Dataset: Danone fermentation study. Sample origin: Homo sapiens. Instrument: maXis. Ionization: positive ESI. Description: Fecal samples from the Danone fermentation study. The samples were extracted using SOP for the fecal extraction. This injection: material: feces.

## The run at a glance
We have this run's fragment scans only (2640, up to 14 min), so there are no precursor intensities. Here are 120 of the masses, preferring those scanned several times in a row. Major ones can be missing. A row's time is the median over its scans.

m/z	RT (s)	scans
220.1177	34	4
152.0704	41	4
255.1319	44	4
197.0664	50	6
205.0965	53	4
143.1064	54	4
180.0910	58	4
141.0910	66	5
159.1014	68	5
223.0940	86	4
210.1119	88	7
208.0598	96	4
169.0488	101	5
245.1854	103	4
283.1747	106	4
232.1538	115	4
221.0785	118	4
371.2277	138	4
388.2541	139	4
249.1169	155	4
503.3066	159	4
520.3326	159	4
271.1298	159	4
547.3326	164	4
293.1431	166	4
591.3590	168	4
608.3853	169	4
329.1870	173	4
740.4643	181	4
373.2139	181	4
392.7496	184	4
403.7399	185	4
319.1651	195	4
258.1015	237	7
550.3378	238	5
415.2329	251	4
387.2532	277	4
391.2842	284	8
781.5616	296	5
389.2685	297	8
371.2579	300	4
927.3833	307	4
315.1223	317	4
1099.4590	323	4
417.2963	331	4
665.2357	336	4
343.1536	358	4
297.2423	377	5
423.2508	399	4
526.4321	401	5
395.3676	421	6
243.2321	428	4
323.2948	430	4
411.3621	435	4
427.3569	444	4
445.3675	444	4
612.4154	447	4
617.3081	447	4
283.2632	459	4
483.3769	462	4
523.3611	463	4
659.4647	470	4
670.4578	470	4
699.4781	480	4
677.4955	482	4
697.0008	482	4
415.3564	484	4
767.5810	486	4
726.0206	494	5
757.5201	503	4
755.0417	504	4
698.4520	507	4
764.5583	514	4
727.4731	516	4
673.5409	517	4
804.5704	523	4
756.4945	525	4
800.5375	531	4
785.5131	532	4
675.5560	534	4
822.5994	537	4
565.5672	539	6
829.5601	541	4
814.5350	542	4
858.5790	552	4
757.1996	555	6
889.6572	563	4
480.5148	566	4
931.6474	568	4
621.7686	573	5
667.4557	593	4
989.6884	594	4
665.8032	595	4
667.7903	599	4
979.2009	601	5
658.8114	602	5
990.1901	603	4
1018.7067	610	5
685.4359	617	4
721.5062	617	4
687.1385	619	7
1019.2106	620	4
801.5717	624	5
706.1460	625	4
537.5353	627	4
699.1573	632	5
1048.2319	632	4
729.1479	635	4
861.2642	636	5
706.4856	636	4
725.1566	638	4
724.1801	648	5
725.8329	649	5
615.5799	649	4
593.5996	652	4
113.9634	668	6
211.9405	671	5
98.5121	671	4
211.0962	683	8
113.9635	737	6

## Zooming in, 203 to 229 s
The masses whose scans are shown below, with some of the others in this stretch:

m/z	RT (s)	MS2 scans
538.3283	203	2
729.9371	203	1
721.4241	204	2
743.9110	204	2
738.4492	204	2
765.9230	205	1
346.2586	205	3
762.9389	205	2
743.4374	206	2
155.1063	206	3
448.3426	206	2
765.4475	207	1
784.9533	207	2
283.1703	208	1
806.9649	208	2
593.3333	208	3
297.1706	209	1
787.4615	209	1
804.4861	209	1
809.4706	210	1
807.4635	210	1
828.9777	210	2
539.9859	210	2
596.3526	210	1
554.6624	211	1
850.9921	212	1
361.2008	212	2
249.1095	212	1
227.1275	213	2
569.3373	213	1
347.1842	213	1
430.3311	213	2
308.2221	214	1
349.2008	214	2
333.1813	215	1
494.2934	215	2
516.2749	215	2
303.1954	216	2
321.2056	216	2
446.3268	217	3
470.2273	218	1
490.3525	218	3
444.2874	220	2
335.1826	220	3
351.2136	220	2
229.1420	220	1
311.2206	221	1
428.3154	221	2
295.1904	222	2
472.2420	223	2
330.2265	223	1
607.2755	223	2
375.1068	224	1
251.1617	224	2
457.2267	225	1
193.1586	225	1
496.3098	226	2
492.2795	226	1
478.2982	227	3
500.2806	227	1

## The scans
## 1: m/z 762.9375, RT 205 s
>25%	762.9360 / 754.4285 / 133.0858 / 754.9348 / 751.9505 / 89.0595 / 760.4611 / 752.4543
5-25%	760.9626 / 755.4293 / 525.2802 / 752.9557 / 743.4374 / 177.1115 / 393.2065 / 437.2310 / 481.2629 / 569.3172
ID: By mass alone: 133.0858 C6H13O3+, 89.0595 C4H9O2+. Possible markers: 133.0858 (polyethylene glycol unit), 89.0595 (polyethylene glycol unit). Formula: undetermined. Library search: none.

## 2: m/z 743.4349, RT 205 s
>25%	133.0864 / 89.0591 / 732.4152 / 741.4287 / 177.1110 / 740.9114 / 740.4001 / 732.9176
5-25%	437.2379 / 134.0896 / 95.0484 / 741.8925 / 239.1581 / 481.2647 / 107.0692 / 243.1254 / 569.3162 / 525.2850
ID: By mass alone: 133.0864 C6H13O3+, 89.0591 C4H9O2+. Possible markers: 133.0864 (polyethylene glycol unit), 89.0591 (polyethylene glycol unit). Formula: undetermined. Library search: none.

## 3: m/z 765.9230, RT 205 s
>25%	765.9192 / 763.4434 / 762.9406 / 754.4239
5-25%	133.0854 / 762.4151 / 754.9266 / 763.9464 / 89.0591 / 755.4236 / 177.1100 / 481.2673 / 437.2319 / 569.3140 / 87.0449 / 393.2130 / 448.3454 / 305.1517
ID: By mass alone: 89.0591 C4H9O2+. Possible markers: 89.0591 (polyethylene glycol unit). Formula: undetermined. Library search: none.

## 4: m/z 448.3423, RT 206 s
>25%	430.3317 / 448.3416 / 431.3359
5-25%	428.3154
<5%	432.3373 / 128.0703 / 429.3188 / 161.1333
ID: The ion is C27H46NO4+.
Fragment ions: 128.0703 = C6H10NO2+; 430.3317 = C27H44NO3+ (loss of H2O); 448.3416 = C27H46NO4+ (precursor)

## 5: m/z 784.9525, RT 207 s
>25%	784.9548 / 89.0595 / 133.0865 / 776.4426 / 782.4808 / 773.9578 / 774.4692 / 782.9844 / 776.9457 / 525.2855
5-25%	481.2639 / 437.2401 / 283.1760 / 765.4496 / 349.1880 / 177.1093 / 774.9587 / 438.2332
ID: By mass alone: 133.0865 C6H13O3+, 89.0595 C4H9O2+. Possible markers: 133.0865 (polyethylene glycol unit), 89.0595 (polyethylene glycol unit). Formula: undetermined. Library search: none.

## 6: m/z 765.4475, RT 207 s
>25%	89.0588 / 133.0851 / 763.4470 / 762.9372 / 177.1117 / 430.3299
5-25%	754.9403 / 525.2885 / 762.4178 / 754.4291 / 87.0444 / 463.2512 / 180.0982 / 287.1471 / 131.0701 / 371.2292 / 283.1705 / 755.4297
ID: By mass alone: 131.0701 C6H11O3+, 87.0444 C4H7O2+. Formula: undetermined. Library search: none.

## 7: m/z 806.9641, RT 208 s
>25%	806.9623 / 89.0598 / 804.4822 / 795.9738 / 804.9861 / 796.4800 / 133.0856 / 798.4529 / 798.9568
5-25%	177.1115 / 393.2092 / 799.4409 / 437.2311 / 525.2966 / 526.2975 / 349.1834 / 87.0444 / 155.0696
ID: By mass alone: 133.0856 C6H13O3+, 89.0598 C4H9O2+, 87.0444 C4H7O2+. Possible markers: 133.0856 (polyethylene glycol unit), 89.0598 (polyethylene glycol unit). Formula: undetermined. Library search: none.

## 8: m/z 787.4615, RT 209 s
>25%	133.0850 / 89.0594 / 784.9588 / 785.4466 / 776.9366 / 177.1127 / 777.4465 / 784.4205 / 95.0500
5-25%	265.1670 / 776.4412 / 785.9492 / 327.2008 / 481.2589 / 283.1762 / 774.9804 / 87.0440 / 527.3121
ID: By mass alone: 89.0594 C4H9O2+, 87.0440 C4H7O2+. Possible markers: 89.0594 (polyethylene glycol unit). Formula: undetermined. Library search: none.

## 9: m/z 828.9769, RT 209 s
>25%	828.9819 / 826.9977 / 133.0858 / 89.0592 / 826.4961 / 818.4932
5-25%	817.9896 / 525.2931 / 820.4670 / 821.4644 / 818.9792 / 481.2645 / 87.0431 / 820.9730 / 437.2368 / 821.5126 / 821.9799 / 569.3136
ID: By mass alone: 133.0858 C6H13O3+, 89.0592 C4H9O2+. Possible markers: 133.0858 (polyethylene glycol unit), 89.0592 (polyethylene glycol unit). Formula: undetermined. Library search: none.

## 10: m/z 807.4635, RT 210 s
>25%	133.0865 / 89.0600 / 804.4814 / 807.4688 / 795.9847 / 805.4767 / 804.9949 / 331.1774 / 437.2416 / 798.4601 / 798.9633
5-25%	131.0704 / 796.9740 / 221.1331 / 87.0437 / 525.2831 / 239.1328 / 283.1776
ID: By mass alone: 133.0865 C6H13O3+, 131.0704 C6H11O3+, 89.0600 C4H9O2+, 87.0437 C4H7O2+. Possible markers: 133.0865 (polyethylene glycol unit), 89.0600 (polyethylene glycol unit). Formula: undetermined. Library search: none.

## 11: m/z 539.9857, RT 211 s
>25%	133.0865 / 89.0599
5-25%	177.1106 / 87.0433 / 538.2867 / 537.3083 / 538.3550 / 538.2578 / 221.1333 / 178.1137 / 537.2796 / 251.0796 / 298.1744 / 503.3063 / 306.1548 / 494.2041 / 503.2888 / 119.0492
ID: By mass alone: 133.0865 C6H13O3+, 89.0599 C4H9O2+, 87.0433 C4H7O2+. Possible markers: 133.0865 (polyethylene glycol unit), 89.0599 (polyethylene glycol unit). Formula: undetermined. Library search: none.

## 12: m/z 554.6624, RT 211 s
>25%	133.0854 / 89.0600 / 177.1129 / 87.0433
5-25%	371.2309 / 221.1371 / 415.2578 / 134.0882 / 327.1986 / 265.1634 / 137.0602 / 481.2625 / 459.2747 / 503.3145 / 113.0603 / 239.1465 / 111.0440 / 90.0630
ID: By mass alone: 137.0602 C8H9O2+, 111.0440 C6H7O2+, 89.0600 C4H9O2+, 87.0433 C4H7O2+. Possible markers: 89.0600 (polyethylene glycol unit). Formula: undetermined. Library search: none.

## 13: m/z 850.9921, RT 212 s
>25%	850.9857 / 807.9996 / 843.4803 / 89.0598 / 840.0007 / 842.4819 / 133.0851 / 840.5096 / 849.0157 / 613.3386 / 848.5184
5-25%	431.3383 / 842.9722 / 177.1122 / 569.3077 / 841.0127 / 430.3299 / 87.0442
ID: By mass alone: 89.0598 C4H9O2+, 87.0442 C4H7O2+. Possible markers: 89.0598 (polyethylene glycol unit). Formula: undetermined. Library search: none.

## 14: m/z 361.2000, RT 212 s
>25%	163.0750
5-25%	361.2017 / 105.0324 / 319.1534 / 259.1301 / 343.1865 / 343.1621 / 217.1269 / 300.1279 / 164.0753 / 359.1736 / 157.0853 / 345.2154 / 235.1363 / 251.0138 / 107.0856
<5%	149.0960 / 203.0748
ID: The ion is C21H29O5+.
Fragment ions: 105.0324 = C7H5O+; 107.0856 = C8H11+; 149.0960 = C10H13O+; 157.0853 = C8H13O3+; 163.0750 = C10H11O2+; 319.1534 = C18H23O5+ (loss of C3H6); 361.2017 = C21H29O5+ (precursor)

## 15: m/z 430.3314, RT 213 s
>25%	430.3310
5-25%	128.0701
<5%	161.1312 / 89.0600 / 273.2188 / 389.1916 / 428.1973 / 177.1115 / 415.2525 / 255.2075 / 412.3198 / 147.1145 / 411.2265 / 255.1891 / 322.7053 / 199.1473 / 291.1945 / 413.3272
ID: The ion is C27H44NO3+.
Fragment ions: 128.0701 = C6H10NO2+; 199.1473 = C15H19+; 291.1945 = C18H27O3+; 412.3198 = C27H42NO2+ (loss of H2O); 430.3310 = C27H44NO3+ (precursor)

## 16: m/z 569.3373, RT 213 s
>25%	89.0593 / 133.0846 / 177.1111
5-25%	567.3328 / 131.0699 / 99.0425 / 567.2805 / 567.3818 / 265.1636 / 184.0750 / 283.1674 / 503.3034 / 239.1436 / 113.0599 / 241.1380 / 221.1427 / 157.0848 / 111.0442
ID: By mass alone: 113.0599 C6H9O2+, 111.0442 C6H7O2+, 89.0593 C4H9O2+. Possible markers: 89.0593 (polyethylene glycol unit). Formula: undetermined. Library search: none.

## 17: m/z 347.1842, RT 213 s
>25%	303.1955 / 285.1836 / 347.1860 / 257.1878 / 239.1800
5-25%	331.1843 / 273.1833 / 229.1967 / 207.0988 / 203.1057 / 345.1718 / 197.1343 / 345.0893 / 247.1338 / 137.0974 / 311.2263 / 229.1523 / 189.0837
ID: The ion is C20H27O5+.
Fragment ions: 203.1057 = C13H15O2+; 239.1800 = C18H23+; 273.1833 = C18H25O2+ (loss of C2H2O3); 285.1836 = C19H25O2+ (loss of CH2O3); 303.1955 = C19H27O3+ (loss of CO2); 347.1860 = C20H27O5+ (precursor)

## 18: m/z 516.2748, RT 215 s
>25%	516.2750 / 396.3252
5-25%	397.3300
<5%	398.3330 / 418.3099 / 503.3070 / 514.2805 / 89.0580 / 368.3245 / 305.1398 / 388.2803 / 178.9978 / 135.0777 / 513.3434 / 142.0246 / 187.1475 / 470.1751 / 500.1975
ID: Ion formula probably C27H43NNaO5S+.

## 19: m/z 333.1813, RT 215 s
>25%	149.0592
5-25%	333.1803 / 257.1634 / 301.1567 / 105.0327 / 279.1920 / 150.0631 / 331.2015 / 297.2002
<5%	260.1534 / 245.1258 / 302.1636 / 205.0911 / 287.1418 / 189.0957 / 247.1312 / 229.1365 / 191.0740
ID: Ion C18H25N2O4+, likely [M+H]+ of C18H24N2O4; structure open. A better scan would help confirm this.
Fragment ions: 105.0327 = C7H5O+; 149.0592 = C9H9O2+; 257.1634 = C16H21N2O+ (loss of C2H4O3); 333.1803 = C18H25N2O4+ (precursor)

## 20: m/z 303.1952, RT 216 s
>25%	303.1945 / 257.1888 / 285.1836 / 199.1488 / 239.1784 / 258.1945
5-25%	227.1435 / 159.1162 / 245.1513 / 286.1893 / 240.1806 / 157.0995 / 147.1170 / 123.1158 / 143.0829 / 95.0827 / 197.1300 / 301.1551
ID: The ion is C19H27O3+.
Fragment ions: 123.1158 = C9H15+; 147.1170 = C11H15+; 159.1162 = C12H15+; 199.1488 = C15H19+; 227.1435 = C16H19O+ (loss of C3H8O2); 239.1784 = C18H23+ (loss of CH2O2 + H2O); 257.1888 = C18H25O+ (loss of CH2O2); 285.1836 = C19H25O2+ (loss of H2O); 303.1945 = C19H27O3+ (precursor)

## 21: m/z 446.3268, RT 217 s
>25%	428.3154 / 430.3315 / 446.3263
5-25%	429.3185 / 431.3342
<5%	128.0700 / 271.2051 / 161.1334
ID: The ion is C27H44NO4+.
Fragment ions: 128.0700 = C6H10NO2+; 428.3154 = C27H42NO3+ (loss of H2O); 446.3263 = C27H44NO4+ (precursor)

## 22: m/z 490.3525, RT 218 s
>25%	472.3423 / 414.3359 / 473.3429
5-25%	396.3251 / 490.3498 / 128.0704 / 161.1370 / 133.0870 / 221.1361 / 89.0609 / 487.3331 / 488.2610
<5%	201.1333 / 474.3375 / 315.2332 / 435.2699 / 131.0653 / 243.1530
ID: The ion is C29H48NO5+.
Fragment ions: 128.0704 = C6H10NO2+; 396.3251 = C27H42NO+ (loss of C2H6O4); 414.3359 = C27H44NO2+ (loss of C2H4O3); 472.3423 = C29H46NO4+ (loss of H2O); 490.3498 = C29H48NO5+ (precursor)

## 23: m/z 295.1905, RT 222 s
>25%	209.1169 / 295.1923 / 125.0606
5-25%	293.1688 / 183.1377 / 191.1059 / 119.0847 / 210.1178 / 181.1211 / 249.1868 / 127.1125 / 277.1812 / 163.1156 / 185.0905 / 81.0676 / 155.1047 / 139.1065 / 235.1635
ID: The ion is C17H27O4+.
Fragment ions: 119.0847 = C9H11+; 127.1125 = C8H15O+; 181.1211 = C11H17O2+; 183.1377 = C11H19O2+; 191.1059 = C12H15O2+; 209.1169 = C12H17O3+ (loss of C5H10O); 295.1923 = C17H27O4+ (precursor)

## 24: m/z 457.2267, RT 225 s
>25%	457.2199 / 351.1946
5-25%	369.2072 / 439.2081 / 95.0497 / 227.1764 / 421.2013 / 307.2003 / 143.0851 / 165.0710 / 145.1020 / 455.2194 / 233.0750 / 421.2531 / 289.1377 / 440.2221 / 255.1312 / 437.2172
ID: By mass alone: 143.0851 C11H11+, 95.0497 C6H7O+. Formula: undetermined. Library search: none.

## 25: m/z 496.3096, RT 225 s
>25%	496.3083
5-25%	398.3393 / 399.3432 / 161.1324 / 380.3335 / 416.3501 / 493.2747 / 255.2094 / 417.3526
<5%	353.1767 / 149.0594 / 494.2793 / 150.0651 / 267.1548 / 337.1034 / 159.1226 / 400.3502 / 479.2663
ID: Ion C27H46NO5S+, likely [M+H]+ of C27H45NO5S; structure open.

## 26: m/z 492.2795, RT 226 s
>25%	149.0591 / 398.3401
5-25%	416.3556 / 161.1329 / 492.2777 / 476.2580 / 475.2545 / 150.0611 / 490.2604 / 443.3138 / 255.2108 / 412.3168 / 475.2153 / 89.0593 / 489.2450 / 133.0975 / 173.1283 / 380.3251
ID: By mass alone: 173.1283 C8H17N2O2+, 161.1329 C12H17+, 89.0593 C4H9O2+. Formula: undetermined. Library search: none.

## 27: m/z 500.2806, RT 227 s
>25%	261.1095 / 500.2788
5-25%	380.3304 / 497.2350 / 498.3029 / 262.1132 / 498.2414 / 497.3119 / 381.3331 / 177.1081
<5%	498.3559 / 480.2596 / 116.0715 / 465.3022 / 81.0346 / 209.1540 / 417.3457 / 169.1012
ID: Ion formula probably C27H43NNaO4S+. Another ion of the same compound would help confirm this.
Fragment ions: 261.1095 = C13H18NaO4+; 500.2788 = C27H43NNaO4S+ (precursor)

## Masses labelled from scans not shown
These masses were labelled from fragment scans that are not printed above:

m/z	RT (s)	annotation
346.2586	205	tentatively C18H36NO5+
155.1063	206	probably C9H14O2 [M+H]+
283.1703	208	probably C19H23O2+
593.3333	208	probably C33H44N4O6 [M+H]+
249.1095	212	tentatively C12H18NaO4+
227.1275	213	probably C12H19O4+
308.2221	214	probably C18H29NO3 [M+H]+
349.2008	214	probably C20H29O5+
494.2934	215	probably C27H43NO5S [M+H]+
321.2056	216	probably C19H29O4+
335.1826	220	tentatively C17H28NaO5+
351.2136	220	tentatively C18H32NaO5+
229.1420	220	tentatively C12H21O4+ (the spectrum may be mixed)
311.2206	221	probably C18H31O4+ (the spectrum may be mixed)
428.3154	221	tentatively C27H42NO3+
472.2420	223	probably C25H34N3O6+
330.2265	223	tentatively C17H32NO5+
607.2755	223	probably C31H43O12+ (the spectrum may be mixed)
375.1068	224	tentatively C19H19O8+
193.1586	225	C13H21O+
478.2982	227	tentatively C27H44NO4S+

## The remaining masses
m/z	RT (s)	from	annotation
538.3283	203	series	probably an ethoxylated polymer, one of a series with steps of C2H4O
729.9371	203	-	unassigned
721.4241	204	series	probably an ethoxylated polymer, one of a series with steps of C2H4O
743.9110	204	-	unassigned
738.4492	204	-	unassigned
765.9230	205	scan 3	unassigned
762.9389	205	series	probably an ethoxylated polymer, one of a series with steps of C2H4O
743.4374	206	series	probably an ethoxylated polymer, one of a series with steps of C2H4O
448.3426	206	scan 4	C27H46NO4+
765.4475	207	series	probably an ethoxylated polymer, one of a series with steps of C2H4O
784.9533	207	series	probably an ethoxylated polymer, one of a series with steps of C2H4O
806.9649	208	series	probably an ethoxylated polymer, one of a series with steps of C2H4O
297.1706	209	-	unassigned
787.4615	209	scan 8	unassigned
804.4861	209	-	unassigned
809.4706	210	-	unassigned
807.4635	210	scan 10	unassigned
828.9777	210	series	probably an ethoxylated polymer, one of a series with steps of C2H4O
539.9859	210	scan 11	unassigned
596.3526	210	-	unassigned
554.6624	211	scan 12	unassigned
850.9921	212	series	probably an ethoxylated polymer, one of a series with steps of C2H4O
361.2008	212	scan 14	C21H29O5+
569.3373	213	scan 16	unassigned
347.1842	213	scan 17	C20H27O5+
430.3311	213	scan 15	C27H44NO3+
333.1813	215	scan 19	probably C18H24N2O4 [M+H]+
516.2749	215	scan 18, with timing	probably [M+Na]+ of the molecule that gives 494.2934 (C27H43NO5S)
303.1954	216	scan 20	C19H27O3+
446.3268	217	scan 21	C27H44NO4+
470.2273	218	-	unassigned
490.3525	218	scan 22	C29H48NO5+
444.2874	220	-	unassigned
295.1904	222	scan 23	C17H27O4+
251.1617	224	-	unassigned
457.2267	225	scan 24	unassigned
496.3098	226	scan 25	probably C27H45NO5S [M+H]+
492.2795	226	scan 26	unassigned
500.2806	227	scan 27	tentatively C27H43NNaO4S+

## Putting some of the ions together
- At 215 s, 2 masses probably come from one molecule, C27H43NO5S: 494.2934 [M+H]+ and 516.2749 [M+Na]+.